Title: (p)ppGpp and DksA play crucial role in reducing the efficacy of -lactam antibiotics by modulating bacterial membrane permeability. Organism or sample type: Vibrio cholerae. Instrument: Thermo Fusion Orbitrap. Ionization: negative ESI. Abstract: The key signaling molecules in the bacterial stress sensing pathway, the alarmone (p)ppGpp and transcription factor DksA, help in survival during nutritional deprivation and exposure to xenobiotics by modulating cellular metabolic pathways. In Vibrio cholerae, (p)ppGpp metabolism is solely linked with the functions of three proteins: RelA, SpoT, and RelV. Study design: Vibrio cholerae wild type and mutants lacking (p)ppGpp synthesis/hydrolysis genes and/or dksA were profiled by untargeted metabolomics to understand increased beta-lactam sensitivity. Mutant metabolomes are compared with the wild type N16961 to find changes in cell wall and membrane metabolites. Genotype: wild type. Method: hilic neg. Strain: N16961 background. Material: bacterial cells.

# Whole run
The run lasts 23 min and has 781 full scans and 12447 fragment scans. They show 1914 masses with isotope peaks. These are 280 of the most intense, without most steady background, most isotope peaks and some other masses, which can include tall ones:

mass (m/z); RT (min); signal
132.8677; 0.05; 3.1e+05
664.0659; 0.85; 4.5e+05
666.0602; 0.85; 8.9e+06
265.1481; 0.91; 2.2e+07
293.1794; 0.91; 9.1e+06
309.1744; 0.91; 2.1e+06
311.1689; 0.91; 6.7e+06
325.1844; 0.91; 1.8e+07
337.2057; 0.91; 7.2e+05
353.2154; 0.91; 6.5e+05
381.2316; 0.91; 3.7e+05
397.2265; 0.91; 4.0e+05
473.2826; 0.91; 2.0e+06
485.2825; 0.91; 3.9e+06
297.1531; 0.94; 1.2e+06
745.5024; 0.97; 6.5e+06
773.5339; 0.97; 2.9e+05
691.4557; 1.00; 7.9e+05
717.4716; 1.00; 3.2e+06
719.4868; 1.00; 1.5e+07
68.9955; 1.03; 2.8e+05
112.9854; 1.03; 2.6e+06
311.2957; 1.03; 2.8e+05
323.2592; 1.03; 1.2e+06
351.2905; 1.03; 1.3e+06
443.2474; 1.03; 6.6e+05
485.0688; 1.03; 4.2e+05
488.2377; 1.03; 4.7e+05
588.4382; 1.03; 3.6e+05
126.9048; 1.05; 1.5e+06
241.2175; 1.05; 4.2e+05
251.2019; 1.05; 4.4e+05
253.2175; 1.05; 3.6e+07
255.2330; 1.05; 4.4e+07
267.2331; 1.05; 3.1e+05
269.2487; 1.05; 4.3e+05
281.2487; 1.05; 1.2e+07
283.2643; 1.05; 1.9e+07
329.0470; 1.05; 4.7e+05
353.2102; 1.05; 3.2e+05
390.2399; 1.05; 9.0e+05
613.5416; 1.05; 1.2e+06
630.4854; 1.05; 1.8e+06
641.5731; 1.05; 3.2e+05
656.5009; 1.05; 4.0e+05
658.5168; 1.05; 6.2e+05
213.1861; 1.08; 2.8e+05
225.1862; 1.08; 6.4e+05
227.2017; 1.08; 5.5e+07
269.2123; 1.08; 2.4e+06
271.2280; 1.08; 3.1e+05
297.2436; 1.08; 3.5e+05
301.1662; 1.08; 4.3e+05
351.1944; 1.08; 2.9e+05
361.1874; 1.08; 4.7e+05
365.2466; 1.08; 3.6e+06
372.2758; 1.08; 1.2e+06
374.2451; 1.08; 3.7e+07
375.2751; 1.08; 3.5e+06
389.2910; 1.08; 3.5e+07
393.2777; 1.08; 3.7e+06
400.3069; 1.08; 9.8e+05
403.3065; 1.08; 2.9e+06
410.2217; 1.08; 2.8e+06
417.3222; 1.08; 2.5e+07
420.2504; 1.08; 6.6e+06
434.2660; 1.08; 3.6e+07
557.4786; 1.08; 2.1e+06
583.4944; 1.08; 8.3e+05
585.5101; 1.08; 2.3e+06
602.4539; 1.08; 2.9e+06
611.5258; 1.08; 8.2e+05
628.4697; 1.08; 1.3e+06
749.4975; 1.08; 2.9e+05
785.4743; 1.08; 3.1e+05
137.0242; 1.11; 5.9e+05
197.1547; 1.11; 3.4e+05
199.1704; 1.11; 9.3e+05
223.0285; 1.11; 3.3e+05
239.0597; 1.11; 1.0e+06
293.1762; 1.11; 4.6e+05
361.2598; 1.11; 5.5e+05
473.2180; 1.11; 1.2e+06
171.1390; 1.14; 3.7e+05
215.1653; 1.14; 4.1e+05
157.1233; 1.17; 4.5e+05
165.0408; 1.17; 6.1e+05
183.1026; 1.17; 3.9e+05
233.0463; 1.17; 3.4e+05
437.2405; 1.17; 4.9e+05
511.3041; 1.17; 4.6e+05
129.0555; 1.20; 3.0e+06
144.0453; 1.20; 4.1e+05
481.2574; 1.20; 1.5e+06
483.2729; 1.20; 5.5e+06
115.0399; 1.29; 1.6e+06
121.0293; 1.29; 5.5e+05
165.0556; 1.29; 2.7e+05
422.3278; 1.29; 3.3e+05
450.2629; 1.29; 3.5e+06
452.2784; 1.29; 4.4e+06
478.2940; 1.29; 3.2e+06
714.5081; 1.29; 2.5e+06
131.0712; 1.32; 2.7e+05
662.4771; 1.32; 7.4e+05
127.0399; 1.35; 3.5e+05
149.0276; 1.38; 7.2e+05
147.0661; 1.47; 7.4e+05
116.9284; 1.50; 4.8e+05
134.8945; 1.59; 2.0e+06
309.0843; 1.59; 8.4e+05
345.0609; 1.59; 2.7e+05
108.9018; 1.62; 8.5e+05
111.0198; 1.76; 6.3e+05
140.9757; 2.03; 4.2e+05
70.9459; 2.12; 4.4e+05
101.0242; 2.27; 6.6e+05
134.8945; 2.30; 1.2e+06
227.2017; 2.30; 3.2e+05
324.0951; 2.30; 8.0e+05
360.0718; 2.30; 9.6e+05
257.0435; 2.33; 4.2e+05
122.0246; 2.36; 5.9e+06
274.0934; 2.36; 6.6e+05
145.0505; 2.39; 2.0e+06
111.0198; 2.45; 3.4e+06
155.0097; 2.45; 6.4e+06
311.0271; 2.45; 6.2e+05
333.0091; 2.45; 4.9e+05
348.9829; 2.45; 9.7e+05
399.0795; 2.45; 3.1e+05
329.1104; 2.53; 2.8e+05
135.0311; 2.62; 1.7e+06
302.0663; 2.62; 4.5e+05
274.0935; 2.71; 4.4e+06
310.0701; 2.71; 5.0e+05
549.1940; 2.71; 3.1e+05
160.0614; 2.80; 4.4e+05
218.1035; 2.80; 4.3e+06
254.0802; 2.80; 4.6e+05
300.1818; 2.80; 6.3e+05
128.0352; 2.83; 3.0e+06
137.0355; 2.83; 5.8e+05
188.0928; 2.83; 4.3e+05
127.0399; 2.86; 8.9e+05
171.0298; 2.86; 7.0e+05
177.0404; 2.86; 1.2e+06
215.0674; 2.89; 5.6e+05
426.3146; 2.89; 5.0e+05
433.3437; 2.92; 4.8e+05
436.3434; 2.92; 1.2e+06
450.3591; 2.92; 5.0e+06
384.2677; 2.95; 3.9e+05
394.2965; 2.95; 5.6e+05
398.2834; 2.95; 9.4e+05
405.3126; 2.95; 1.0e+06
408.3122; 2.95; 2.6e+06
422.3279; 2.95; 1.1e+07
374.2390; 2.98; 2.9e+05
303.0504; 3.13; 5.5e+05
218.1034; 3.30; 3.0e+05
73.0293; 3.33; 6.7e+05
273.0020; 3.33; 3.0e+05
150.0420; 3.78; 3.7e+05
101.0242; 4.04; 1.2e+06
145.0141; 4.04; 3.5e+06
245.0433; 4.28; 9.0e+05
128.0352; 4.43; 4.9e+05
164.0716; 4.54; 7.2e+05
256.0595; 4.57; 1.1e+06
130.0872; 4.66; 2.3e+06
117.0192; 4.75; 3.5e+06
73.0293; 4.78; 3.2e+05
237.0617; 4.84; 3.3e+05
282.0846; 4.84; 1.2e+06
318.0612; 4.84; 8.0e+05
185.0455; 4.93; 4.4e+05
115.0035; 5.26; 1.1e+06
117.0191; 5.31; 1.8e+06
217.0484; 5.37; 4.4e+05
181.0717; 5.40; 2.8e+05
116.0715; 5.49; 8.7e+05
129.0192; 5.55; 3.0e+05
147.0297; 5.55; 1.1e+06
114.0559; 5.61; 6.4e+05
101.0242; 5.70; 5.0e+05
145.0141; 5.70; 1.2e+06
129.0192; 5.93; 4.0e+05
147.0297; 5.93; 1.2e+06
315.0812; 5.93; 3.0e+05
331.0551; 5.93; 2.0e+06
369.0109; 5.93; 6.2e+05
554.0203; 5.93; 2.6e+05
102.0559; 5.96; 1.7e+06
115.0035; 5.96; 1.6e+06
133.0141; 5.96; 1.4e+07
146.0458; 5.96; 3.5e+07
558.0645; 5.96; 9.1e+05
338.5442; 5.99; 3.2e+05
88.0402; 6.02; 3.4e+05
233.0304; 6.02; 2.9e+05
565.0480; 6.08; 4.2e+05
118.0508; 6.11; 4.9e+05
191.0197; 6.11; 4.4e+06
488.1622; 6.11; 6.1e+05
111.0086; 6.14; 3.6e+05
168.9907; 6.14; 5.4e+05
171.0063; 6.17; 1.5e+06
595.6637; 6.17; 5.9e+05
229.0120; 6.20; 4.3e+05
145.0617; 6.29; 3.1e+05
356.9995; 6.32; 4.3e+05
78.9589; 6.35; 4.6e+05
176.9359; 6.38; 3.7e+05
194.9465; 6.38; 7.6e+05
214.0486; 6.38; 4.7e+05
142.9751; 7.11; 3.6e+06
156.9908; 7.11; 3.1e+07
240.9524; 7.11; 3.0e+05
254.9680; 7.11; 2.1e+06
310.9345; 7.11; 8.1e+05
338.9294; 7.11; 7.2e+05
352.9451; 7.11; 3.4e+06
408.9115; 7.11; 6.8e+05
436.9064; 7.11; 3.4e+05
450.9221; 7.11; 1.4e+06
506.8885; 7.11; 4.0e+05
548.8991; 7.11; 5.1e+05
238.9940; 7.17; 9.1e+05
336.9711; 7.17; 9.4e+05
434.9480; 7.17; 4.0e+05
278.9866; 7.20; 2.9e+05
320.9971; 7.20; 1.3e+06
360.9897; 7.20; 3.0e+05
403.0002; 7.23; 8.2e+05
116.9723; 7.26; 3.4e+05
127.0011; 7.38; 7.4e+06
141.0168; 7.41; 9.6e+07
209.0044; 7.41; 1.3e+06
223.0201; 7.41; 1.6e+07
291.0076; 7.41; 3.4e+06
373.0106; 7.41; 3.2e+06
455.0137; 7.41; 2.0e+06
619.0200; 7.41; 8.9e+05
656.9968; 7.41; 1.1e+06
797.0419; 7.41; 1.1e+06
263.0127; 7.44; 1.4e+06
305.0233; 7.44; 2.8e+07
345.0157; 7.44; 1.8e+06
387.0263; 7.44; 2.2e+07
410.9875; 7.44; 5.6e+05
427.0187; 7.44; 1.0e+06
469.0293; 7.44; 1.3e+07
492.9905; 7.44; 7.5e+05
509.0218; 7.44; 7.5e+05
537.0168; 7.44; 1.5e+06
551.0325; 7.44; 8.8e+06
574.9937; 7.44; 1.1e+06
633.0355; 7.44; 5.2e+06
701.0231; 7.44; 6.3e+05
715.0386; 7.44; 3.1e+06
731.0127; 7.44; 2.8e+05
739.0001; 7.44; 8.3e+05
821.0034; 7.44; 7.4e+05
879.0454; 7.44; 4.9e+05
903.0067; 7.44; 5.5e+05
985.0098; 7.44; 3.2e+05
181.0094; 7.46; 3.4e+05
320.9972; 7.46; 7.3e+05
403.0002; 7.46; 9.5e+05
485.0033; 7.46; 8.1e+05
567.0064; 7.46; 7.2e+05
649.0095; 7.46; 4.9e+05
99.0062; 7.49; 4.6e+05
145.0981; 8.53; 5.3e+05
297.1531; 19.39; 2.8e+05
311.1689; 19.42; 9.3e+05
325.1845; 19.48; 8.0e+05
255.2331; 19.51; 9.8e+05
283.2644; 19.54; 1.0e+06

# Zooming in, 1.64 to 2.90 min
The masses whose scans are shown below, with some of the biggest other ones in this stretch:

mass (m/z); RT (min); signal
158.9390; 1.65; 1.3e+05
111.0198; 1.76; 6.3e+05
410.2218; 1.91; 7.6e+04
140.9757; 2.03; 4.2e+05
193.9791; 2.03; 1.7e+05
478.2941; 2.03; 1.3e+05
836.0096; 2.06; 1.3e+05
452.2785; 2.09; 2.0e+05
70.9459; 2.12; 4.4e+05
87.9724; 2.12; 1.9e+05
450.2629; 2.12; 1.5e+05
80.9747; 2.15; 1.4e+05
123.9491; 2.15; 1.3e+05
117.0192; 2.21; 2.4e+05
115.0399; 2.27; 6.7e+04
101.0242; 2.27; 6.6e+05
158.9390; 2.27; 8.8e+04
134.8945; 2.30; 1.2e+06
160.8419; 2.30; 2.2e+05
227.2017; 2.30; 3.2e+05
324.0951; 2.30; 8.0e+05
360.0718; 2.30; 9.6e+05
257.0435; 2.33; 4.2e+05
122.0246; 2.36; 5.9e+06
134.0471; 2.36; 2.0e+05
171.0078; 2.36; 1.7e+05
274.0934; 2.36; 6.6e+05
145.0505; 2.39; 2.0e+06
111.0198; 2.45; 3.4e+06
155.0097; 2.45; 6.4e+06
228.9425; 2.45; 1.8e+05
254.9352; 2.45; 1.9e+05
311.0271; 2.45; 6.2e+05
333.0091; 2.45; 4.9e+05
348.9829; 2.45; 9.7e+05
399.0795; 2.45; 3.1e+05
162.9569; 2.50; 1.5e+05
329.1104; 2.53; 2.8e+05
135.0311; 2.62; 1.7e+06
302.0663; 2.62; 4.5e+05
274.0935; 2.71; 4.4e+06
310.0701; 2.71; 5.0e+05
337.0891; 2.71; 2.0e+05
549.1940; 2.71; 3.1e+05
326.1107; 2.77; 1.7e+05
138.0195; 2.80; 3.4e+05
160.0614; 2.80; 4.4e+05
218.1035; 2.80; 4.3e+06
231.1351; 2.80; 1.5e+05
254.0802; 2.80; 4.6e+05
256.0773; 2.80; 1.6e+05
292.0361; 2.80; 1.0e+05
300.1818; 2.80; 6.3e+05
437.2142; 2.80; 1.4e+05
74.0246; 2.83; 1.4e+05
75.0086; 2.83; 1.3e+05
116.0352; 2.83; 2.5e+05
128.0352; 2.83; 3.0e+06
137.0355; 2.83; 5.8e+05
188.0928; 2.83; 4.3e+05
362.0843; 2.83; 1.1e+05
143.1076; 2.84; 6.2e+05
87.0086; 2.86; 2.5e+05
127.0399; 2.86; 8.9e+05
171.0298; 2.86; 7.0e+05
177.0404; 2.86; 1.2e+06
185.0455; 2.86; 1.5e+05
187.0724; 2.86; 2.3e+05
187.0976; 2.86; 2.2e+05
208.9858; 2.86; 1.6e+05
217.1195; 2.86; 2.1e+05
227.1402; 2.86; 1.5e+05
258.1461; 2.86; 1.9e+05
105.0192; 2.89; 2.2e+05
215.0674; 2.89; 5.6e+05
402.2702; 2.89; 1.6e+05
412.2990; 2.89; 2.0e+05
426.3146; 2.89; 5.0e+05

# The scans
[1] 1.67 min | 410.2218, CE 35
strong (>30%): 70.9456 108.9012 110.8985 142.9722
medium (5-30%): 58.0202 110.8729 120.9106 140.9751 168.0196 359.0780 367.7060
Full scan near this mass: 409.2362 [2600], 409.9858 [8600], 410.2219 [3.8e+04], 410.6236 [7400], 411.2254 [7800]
Best ion formula, uncertain: C21H33ClN3O3-. Another ion of the same compound would help confirm this. Much of the strong signal is not assigned to this ion.

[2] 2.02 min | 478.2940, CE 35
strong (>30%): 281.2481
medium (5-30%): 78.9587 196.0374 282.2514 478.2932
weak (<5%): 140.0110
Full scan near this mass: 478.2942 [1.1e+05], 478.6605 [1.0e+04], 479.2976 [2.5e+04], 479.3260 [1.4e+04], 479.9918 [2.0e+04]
Fragments are those of a lysophosphatidylethanolamine. Mass fits LPE 18:1, C23H46NO7P, as [M-H]-. Double-bond position and branching are not determined.
Peaks:
- 478.2932 C23H45NO7P- precursor
- 281.2481 C18H33O2-
- 196.0374 C5H11NO5P-
- 78.9587 O3P-

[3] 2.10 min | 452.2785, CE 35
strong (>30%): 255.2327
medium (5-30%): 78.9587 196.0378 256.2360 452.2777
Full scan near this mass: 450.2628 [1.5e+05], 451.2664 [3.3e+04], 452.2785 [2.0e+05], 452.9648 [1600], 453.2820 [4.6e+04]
Lipid: LPE 16:0 (C21H44NO7P, [M-H]-).
Peaks:
- 452.2777 C21H43NO7P- precursor
- 255.2327 C16H31O2-
- 196.0378 C5H11NO5P-
- 78.9587 O3P-

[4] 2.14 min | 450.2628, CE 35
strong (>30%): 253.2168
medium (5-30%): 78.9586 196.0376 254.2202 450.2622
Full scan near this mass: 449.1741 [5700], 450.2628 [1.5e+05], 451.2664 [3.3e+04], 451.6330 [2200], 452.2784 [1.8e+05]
LPE 16:1, C21H42NO7P, [M-H]-; lysophosphatidylethanolamine by its class-specific fragments.
Peaks:
- 450.2622 C21H41NO7P- precursor
- 253.2168 C16H29O2-
- 196.0376 C5H11NO5P-
- 78.9586 O3P-

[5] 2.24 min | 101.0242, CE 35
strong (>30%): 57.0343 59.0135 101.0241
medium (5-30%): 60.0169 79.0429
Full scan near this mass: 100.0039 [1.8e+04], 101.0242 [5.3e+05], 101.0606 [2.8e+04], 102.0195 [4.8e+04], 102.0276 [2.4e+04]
C4H5O3-; most likely C4H6O3 as [M-H]-. No structure assigned. Estimated probability 0.94.
Candidates for C4H6O3 [M-H]-, with the chance of each:
- 2-hydroxy-2-butenoic acid, CC=C(O)C(=O)O: 0.04
- T-HCA, O=C(O)C=CCO: 0.04
- 3-hydroxybut-2-enoic acid, CC(O)=CC(=O)O: 0.03
- something else: 0.89
Peaks:
- 101.0241 C4H5O3- precursor
- 59.0135 C2H3O2- (C2H2O lost)
- 57.0343 C3H5O- (CO2 lost)

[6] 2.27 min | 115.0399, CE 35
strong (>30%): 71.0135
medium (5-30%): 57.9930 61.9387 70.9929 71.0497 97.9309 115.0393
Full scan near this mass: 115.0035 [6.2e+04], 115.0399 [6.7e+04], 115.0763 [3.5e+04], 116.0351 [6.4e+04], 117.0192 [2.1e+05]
C5H7O3-; most likely C5H8O3 as [M-H]-. No structure assigned. Estimated probability 0.97.
Candidates for C5H8O3 [M-H]-, with the chance of each:
- Hydroxyethyl acrylate, C=CC(=O)OCCO: 0.27
- 3-hydroxycyclobutane-1-carboxylic acid, O=C(O)C1CC(O)C1: 0.10
- 3-ethenoxypropanoic acid, C=COCCC(=O)O: 0.08
- allyl lactate, C=COC(=O)C(C)O: 0.06
- 4-methyloxetane-2-carboxylic acid, CC1CC(C(=O)O)O1: 0.05
- something else: 0.44
Peaks:
- 115.0393 C5H7O3- precursor
- 71.0497 C4H7O- (CO2 lost)
- 71.0135 C3H3O2- (C2H4O lost)

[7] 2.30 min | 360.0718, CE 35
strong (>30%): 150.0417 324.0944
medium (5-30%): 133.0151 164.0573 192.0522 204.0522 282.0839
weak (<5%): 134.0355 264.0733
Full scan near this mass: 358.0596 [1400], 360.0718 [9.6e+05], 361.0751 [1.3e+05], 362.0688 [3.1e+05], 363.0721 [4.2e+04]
C12H15ClN5O6-; most likely C12H15N5O6 as [M+Cl]-. No structure assigned. Estimated probability 0.98. Likely class: Purine nucleosides.
Candidates for C12H15N5O6 [M+Cl]-, with the chance of each:
- CC(=O)OCC1OC(n2cnc3c(=O)[nH]c(N)nc32)C(O)C1O: 0.18
- CC(=O)Nc1nc2c(ncn2C2OC(CO)C(O)C2O)c(=O)[nH]1: 0.06
- something else: 0.76
Peaks:
- 324.0944 C12H14N5O6- (HCl lost)
- 282.0839 C10H12N5O5- (C2H3ClO lost)
- 204.0522 C8H6N5O2-
- 192.0522 C7H6N5O2-
- 164.0573 C6H6N5O-
- 150.0417 C5H4N5O-
- 134.0355 C6H4N3O-

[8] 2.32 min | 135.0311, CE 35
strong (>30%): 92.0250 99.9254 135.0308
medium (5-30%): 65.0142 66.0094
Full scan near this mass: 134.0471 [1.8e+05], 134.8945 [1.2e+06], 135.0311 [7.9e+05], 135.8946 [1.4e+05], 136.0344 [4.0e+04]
Ion formula C5H3N4O-; adduct and structure open. Estimated probability 0.92.
Peaks:
- 135.0308 C5H3N4O- precursor
- 92.0250 C4H2N3- (HNCO lost)
- 65.0142 C3HN2- (C2H2N2O lost)

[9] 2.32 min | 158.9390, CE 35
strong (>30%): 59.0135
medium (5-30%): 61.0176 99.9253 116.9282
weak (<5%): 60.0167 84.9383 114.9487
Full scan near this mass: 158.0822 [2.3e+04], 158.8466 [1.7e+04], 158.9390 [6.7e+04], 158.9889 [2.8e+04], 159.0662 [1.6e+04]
Likely inorganic or metal-containing ion. A better scan would help confirm this. Estimated probability 0.78. The spectrum may be mixed.

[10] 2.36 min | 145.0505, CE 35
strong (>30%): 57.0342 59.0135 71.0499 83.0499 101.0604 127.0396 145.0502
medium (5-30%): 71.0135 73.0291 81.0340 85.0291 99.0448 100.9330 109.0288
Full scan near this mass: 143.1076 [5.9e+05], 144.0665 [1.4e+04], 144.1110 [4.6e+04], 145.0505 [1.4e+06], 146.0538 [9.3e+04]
Ion formula C6H9O4-; adduct and structure open. Estimated probability 1.00.
Peaks:
- 145.0502 C6H9O4- precursor
- 127.0396 C6H7O3- (H2O lost)
- 109.0288 C6H5O2- (2 H2O lost)
- 101.0604 C5H9O2- (CO2 lost)
- 99.0448 C5H7O2- (CH2O2 lost)
- 85.0291 C4H5O2- (C2H4O2 lost)
- 83.0499 C5H7O- (CH2O3 lost)
- 81.0340 C5H5O- (CH2O2 + H2O lost)
- 73.0291 C3H5O2- (C3H4O2 lost)
- 71.0499 C4H7O- (C2H2O3 lost)
- 71.0135 C3H3O2- (C3H6O2 lost)
- 59.0135 C2H3O2- (C4H6O2 lost)
- 57.0342 C3H5O- (C3H4O3 lost)

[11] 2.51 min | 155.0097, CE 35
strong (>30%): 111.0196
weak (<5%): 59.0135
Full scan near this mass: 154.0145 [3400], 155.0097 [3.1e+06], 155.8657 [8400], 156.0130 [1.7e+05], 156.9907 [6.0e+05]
C5H3N2O4-; most likely C5H4N2O4 as [M-H]-. No structure assigned. Estimated probability 0.99.
Candidates for C5H4N2O4 [M-H]-, with the chance of each:
- Orotic acid, O=C(O)c1cc(O)nc(O)n1: 0.33
- something else: 0.67
Peaks:
- 111.0196 C4H3N2O2- (CO2 lost)
- 59.0135 C2H3O2- (C3N2O2 lost)

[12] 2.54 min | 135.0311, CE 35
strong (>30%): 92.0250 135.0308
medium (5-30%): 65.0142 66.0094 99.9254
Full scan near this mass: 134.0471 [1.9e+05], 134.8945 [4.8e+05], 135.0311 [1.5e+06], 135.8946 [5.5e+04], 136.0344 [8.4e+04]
Ion formula C5H3N4O-; adduct and structure open. Estimated probability 1.00. Likely class: Imidazopyrimidines.
Peaks:
- 135.0308 C5H3N4O- precursor
- 92.0250 C4H2N3- (HNCO lost)
- 65.0142 C3HN2- (C2H2N2O lost)

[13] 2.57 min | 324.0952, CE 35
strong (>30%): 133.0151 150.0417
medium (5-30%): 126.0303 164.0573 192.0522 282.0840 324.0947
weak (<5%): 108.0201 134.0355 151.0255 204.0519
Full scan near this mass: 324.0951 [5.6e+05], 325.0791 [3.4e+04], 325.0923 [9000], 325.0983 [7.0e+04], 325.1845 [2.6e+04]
This mass peaks at the same time as that of scan 7, and the two masses fit one molecule, C12H15N5O6, as [M+Cl]- there and [M-H]- here. The ion is then C12H14N5O6-.
Peaks:
- 324.0947 C12H14N5O6- precursor
- 282.0840 C10H12N5O5- (C2H2O lost)
- 204.0519 C8H6N5O2-
- 192.0522 C7H6N5O2-
- 164.0573 C6H6N5O-
- 150.0417 C5H4N5O-
- 134.0355 C6H4N3O-
- 126.0303 C4H4N3O2-
- 108.0201 C4H2N3O-

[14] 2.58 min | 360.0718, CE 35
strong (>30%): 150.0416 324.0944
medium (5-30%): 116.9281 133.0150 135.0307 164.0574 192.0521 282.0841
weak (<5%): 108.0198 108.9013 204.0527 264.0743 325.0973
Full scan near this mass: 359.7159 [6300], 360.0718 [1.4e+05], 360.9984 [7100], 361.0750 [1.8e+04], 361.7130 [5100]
C12H15ClN5O6-; most likely C12H15N5O6 as [M+Cl]-. No structure assigned. Estimated probability 0.96. Likely class: Purine nucleosides.
Candidates for C12H15N5O6 [M+Cl]-, with the chance of each:
- CC(=O)OCC1OC(n2cnc3c(=O)[nH]c(N)nc32)C(O)C1O: 0.18
- CC(=O)Nc1nc2c(ncn2C2OC(CO)C(O)C2O)c(=O)[nH]1: 0.06
- something else: 0.76
Peaks:
- 324.0944 C12H14N5O6- (HCl lost)
- 282.0841 C10H12N5O5- (C2H3ClO lost)
- 204.0527 C8H6N5O2-
- 192.0521 C7H6N5O2-
- 164.0574 C6H6N5O-
- 150.0416 C5H4N5O-
- 135.0307 C5H3N4O-

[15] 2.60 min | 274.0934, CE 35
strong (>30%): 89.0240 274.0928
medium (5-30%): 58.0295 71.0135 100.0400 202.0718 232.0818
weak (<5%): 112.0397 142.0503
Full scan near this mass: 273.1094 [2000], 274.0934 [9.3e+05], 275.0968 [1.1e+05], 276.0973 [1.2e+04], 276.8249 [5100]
Ion formula C11H16NO7-; adduct and structure open. Possibly formed in the source. Estimated probability 1.00.
Peaks:
- 274.0928 C11H16NO7- precursor
- 232.0818 C9H14NO6- (C2H2O lost)
- 202.0718 C8H12NO5- (C3H4O2 lost)
- 112.0397 C5H6NO2-
- 100.0400 C4H6NO2-
- 89.0240 C3H5O3-
- 71.0135 C3H3O2-
- 58.0295 C2H4NO-

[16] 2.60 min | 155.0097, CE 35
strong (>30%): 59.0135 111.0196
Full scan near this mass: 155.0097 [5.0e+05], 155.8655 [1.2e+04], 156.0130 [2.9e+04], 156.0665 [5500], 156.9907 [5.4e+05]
Ion formula C5H3N2O4-; adduct and structure open. Estimated probability 1.00.
Peaks:
- 111.0196 C4H3N2O2- (CO2 lost)
- 59.0135 C2H3O2- (C3N2O2 lost)

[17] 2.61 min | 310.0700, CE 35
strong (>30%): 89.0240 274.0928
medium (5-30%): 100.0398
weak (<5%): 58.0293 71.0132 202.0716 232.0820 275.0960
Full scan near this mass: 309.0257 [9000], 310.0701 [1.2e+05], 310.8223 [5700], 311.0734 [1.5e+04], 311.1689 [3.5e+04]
Appears at about the same time as scan 15, and the two masses fit one molecule, C11H17NO7, as [M-H]- there and [M+Cl]- here. So this ion is probably C11H17ClNO7-.
Candidates for C11H17NO7 [M+Cl]-, with the chance of each:
- CC(O)=NC1C2OCC(O2)C(O)C1OC(C)C(=O)O: 0.48
- CC(=O)NC1C2COC(O2)C(O)C1OC(C)C(=O)O: 0.03
- something else: 0.49
Peaks:
- 274.0928 C11H16NO7- (HCl lost)
- 232.0820 C9H14NO6- (C2H3ClO lost)
- 100.0398 C4H6NO2-
- 89.0240 C3H5O3-
- 71.0132 C3H3O2-

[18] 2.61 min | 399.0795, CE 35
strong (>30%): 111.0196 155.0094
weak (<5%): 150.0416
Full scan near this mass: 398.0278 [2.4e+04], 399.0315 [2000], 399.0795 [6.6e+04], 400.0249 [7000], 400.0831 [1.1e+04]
Ion C14H15N4O10-; neutral C14H16N4O10, RDBE 9; structure open.
Peaks:
- 155.0094 C5H3N2O4-
- 111.0196 C4H3N2O2-

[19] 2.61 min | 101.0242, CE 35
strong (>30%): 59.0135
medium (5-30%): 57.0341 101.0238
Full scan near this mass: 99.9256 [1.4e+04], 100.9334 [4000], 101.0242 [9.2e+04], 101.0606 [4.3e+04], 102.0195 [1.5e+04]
C4H5O3-; most likely C4H6O3 as [M-H]-. No structure assigned. Estimated probability 0.95.
Candidates for C4H6O3 [M-H]-, with the chance of each:
- 3-hydroxybut-3-enoic Acid, C=C(O)CC(=O)O: 0.13
- something else: 0.87
Peaks:
- 101.0238 C4H5O3- precursor
- 59.0135 C2H3O2- (C2H2O lost)
- 57.0341 C3H5O- (CO2 lost)

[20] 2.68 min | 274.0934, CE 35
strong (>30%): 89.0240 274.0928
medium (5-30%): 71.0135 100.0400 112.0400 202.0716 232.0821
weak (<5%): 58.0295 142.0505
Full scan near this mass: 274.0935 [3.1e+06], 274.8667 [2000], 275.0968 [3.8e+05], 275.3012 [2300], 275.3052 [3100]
Comes out with scan 17, and together they fit one molecule, C11H17NO7, as [M+Cl]- there and [M-H]- here. The ion is then C11H16NO7-.
Peaks:
- 274.0928 C11H16NO7- precursor
- 232.0821 C9H14NO6- (C2H2O lost)
- 202.0716 C8H12NO5- (C3H4O2 lost)
- 112.0400 C5H6NO2-
- 100.0400 C4H6NO2-
- 89.0240 C3H5O3-
- 71.0135 C3H3O2-

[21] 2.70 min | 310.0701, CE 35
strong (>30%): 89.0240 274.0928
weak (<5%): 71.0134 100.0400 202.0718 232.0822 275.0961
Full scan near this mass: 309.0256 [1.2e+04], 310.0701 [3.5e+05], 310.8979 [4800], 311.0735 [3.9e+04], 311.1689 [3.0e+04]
Appears at about the same time as scan 15, and together they fit one molecule, C11H17NO7, as [M-H]- there and [M+Cl]- here. That would make the ion C11H17ClNO7-.
Candidates for C11H17NO7 [M+Cl]-, with the chance of each:
- CC(O)=NC1C2OCC(O2)C(O)C1OC(C)C(=O)O: 0.48
- CC(=O)NC1C2COC(O2)C(O)C1OC(C)C(=O)O: 0.03
- something else: 0.49
Peaks:
- 274.0928 C11H16NO7- (HCl lost)
- 100.0400 C4H6NO2-
- 89.0240 C3H5O3-

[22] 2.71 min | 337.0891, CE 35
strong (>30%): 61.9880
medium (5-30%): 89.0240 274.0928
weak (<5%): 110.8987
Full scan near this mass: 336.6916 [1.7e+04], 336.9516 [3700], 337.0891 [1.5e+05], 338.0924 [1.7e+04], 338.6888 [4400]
Appears at about the same time as scan 17, and together they fit one molecule, C11H17NO7, as [M+Cl]- there and [M+NO3]- here. That would make the ion C11H17N2O10-.
Peaks:
- 89.0240 C3H5O3-

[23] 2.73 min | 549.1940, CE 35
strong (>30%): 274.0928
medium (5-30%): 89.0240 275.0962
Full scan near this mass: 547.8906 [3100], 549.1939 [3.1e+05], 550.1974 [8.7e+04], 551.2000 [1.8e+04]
Elutes with scan 17, and the two masses fit one molecule, C11H17NO7, as [M+Cl]- there and [2M-H]- here. That would make the ion C22H33N2O14-.
Peaks:
- 274.0928 C11H16NO7-
- 89.0240 C3H5O3-

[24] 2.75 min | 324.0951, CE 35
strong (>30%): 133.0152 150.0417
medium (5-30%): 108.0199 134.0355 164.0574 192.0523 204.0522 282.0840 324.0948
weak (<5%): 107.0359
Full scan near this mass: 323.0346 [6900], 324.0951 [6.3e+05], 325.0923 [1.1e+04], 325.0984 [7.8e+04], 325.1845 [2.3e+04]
This mass peaks at the same time as that of scan 7, and together they fit one molecule, C12H15N5O6, as [M+Cl]- there and [M-H]- here. So this ion is probably C12H14N5O6-.
Peaks:
- 324.0948 C12H14N5O6- precursor
- 282.0840 C10H12N5O5- (C2H2O lost)
- 204.0522 C8H6N5O2-
- 192.0523 C7H6N5O2-
- 164.0574 C6H6N5O-
- 150.0417 C5H4N5O-
- 134.0355 C6H4N3O-
- 108.0199 C4H2N3O-
- 107.0359 C4H3N4-

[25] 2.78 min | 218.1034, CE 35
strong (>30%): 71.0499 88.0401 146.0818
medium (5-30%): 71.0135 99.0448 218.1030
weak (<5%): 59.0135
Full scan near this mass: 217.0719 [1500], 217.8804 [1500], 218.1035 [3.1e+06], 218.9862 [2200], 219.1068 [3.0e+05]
Putatively pantothenic acid (C9H17NO5, [M-H]-): OC(=O)CCNC(=O)C(O)C(C)(C)CO. (Organic oxygen compounds > Organooxygen compounds).
Peaks:
- 218.1030 C9H16NO5- precursor
- 146.0818 C6H12NO3- from *NC(=O)C(O)C(C)(C)CO
- 99.0448 C5H7O2-
- 88.0401 C3H6NO2-
- 71.0499 C4H7O- from *C(C)(C)CO
- 71.0135 C3H3O2-
- 59.0135 C2H3O2- acetate or sugar cross-ring ion

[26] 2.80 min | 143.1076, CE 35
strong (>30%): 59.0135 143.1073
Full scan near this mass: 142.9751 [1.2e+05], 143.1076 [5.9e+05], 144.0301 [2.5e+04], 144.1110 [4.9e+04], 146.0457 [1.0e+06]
C8H15O2-; most likely C8H16O2 as [M-H]-. No structure assigned. A better scan would help confirm this. Estimated probability 0.73.
Candidates for C8H16O2 [M-H]-, with the chance of each:
- Hexyl acetate, CCCCCCOC(C)=O: 0.22
- something else: 0.78
Peaks:
- 143.1073 C8H15O2- precursor
- 59.0135 C2H3O2- (C6H12 lost)

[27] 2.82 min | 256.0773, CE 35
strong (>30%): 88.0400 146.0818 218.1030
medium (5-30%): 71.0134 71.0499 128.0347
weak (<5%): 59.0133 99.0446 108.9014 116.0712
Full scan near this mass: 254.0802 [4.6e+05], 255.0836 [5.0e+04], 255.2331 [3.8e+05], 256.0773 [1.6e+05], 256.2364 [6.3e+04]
Likely pantothenic acid, CC(C)(CO)C(O)C(=O)NCCC(=O)O (C9H17NO5, [M+Cl]-). Estimated probability 0.89. Likely class: Organooxygen compounds. What was isolated is the M+2 isotope of that ion.

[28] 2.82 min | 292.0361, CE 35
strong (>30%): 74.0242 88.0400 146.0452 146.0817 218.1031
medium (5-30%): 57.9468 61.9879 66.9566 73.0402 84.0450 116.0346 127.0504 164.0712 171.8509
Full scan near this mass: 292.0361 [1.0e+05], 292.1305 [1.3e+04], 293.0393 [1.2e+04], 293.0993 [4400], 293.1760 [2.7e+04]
No confident formula. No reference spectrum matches.

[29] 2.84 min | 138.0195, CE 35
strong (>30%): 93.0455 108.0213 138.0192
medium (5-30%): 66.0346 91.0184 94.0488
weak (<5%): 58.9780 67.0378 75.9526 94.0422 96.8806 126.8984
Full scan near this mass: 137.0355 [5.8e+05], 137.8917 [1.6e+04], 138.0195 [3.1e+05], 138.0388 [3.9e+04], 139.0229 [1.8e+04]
Ion formula C6H4NO3-; adduct and structure open. A better scan would help confirm this.

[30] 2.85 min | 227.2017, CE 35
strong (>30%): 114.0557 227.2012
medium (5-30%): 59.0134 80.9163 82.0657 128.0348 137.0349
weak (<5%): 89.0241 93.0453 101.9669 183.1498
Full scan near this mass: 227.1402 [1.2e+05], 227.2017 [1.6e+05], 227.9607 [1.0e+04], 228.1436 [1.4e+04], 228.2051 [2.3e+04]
C14H27O2-; most likely C14H28O2 as [M-H]-. No structure assigned.

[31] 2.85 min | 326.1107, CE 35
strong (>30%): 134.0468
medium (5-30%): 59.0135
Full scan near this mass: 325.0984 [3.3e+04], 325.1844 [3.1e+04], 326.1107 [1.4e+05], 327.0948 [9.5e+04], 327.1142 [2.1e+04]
Likely Adenosine, Nc1ncnc2c1ncn2C1OC(CO)C(O)C1O (C10H13N5O4, [M+CH3COO]-). Estimated probability 0.72. Likely class: Purine nucleosides.
Candidates for C10H13N5O4 [M+CH3COO]-, with the chance of each:
- Adenosine, Nc1ncnc2c1ncn2C1OC(CO)C(O)C1O: 0.72
- something else: 0.28
Peaks:
- 134.0468 C5H4N5- deprotonated adenine
- 59.0135 C2H3O2-

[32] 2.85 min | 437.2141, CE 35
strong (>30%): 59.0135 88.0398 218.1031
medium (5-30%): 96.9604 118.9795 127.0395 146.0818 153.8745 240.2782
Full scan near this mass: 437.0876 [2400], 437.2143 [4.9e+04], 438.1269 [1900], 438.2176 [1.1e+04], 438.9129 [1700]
Comes out with scan 25, and together they fit one molecule, C9H17NO5, as [M-H]- there and [2M-H]- here. So this ion is probably C18H33N2O10-.
Peaks:
- 218.1031 C9H16NO5-
- 146.0818 C6H12NO3-
- 127.0395 C6H7O3-
- 88.0398 C3H6NO2-
- 59.0135 C2H3O2-

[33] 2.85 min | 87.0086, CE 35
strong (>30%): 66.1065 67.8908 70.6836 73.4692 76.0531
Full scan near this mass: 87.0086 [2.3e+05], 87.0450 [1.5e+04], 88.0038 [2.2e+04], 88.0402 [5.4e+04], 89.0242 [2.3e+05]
Ion formula C3H3O3-; adduct and structure open. Possibly formed in the source. Much of the strong signal is not assigned to this ion.

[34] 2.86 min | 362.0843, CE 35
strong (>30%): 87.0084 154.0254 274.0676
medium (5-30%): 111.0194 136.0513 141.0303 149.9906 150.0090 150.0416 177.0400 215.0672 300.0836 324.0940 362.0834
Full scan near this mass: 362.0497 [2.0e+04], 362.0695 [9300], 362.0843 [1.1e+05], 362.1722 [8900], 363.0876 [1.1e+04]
Ion formula C12H16N3O10-; adduct and structure open. Estimated probability 0.99.
Peaks:
- 362.0834 C12H16N3O10- precursor
- 300.0836 C11H14N3O7- (CH2O3 lost)
- 274.0676 C9H12N3O7- (C3H4O3 lost)
- 215.0672 C8H11N2O5-
- 177.0400 C6H9O6-
- 154.0254 C5H4N3O3-
- 141.0303 C5H5N2O3-
- 136.0513 C6H6N3O-
- 111.0194 C4H3N2O2-
- 87.0084 C3H3O3-

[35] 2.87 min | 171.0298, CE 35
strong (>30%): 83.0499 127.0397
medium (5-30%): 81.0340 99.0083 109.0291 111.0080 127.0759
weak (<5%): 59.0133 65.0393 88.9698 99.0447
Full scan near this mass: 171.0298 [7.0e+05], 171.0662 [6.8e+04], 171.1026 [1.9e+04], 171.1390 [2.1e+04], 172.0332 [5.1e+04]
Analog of Alpha-ketoglutaric acid (O=C(O)CCC(=O)C(=O)O); mass difference +26.0157, +C2H2. So [M-H]- of C7H8O5. Treat the relationship as a lead only.
Peaks:
- 127.0397 C6H7O3- (CO2 lost)
- 109.0291 C6H5O2- (CH2O3 lost)
- 99.0447 C5H7O2- (C2O3 lost)
- 99.0083 C4H3O3- (C3H4O2 lost)
- 83.0499 C5H7O- (C2O4 lost)
- 81.0340 C5H5O- (C2H2O4 lost)

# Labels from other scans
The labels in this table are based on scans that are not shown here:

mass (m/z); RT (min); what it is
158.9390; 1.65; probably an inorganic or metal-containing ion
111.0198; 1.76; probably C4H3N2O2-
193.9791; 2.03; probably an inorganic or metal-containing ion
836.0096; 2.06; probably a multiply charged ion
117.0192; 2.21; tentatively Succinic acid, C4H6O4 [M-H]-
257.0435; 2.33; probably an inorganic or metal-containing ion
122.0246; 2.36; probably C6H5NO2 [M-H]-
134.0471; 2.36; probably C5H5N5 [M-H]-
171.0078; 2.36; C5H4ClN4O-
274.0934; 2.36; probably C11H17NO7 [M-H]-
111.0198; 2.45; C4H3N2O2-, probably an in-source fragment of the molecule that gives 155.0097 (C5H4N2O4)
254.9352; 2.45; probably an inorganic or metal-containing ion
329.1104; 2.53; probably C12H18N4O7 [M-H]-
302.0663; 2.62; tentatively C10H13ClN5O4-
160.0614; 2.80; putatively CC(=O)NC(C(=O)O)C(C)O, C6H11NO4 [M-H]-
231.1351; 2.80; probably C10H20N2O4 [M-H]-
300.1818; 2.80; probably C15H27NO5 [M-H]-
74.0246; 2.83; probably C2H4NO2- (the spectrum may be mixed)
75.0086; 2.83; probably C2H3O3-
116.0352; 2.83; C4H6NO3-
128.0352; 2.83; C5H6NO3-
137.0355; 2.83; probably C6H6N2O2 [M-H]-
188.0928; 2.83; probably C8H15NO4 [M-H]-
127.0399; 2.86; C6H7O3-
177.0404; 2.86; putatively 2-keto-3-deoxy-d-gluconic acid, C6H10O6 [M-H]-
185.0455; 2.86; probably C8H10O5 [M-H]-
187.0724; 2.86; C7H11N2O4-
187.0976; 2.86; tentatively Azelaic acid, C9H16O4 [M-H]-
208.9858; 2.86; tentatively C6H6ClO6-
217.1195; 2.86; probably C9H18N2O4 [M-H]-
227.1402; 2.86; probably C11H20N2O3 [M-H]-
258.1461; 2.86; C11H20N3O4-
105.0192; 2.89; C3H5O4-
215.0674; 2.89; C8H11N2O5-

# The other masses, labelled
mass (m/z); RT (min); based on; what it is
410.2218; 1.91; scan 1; tentatively C21H33ClN3O3- (the spectrum may be mixed)
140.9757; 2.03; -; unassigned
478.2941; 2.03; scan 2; LPE 18:1, C23H46NO7P [M-H]-
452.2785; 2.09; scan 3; LPE 16:0, C21H44NO7P [M-H]-
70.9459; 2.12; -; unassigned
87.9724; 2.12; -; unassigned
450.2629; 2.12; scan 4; LPE 16:1, C21H42NO7P [M-H]-
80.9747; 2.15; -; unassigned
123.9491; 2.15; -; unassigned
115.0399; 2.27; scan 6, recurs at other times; probably C5H8O3 [M-H]- (perhaps background, or a peak's tail)
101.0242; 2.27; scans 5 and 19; probably C4H6O3 [M-H]-
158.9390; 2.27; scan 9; probably an inorganic or metal-containing ion
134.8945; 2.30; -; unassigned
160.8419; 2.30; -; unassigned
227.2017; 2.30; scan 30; probably C14H28O2 [M-H]-
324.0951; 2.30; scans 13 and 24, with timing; probably [M-H]- of the molecule that gives 360.0718 (C12H15N5O6)
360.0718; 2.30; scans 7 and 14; probably C12H15N5O6 [M+Cl]-
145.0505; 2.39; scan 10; C6H9O4-
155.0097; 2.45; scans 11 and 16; probably C5H4N2O4 [M-H]-
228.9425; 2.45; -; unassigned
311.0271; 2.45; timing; probably [2M-H]- of the molecule that gives 155.0097 (C5H4N2O4)
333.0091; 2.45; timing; probably [2M+Na-2H]- of the molecule that gives 155.0097 (C5H4N2O4)
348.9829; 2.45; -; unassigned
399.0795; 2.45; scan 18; C14H15N4O10-
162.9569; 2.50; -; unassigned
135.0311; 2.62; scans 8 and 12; C5H3N4O-
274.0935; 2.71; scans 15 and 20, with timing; probably [M-H]- of the molecule that gives 310.0701 (C11H17NO7)
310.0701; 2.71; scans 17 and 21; probably C11H17NO7 [M+Cl]-
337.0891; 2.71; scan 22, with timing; probably [M+NO3]- of the molecule that gives 310.0701 (C11H17NO7)
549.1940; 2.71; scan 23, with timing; probably [2M-H]- of the molecule that gives 310.0701 (C11H17NO7)
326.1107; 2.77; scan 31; likely Adenosine, C10H13N5O4 [M+CH3COO]-
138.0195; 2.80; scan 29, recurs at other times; probably C6H4NO3- (perhaps background, or a peak's tail)
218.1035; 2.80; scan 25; putatively pantothenic acid, C9H17NO5 [M-H]-
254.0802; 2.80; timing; probably [M+Cl]- of the molecule that gives 218.1035 (putatively pantothenic acid)
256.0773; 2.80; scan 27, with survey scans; probably an isotope peak of 254.0802
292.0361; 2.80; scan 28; unassigned
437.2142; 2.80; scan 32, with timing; probably [2M-H]- of the molecule that gives 218.1035 (putatively pantothenic acid)
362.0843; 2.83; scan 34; C12H16N3O10-
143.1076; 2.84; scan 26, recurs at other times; probably C8H16O2 [M-H]- (perhaps background, or a peak's tail)
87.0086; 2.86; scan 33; probably C3H3O3- (the spectrum may be mixed)
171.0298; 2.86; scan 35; probably C7H8O5 [M-H]-
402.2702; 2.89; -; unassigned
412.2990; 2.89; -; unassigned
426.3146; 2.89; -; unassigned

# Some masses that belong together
- At 2.30 min, 2 masses probably come from one molecule, C12H15N5O6: 360.0718 [M+Cl]- and 324.0951 [M-H]-.
- At 2.45 min, 4 masses probably come from one molecule, C5H4N2O4: 155.0097 [M-H]-, 311.0271 [2M-H]-, 333.0091 [2M+Na-2H]- and 111.0198 fragment.
- At 2.71 min, 4 masses probably come from one molecule, C11H17NO7: 310.0701 [M+Cl]-, 274.0935 [M-H]-, 337.0891 [M+NO3]- and 549.1940 [2M-H]-.
- At 2.80 min, 3 masses probably come from one molecule, putatively pantothenic acid (C9H17NO5): 218.1035 [M-H]-, 254.0802 [M+Cl]- and 437.2142 [2M-H]-.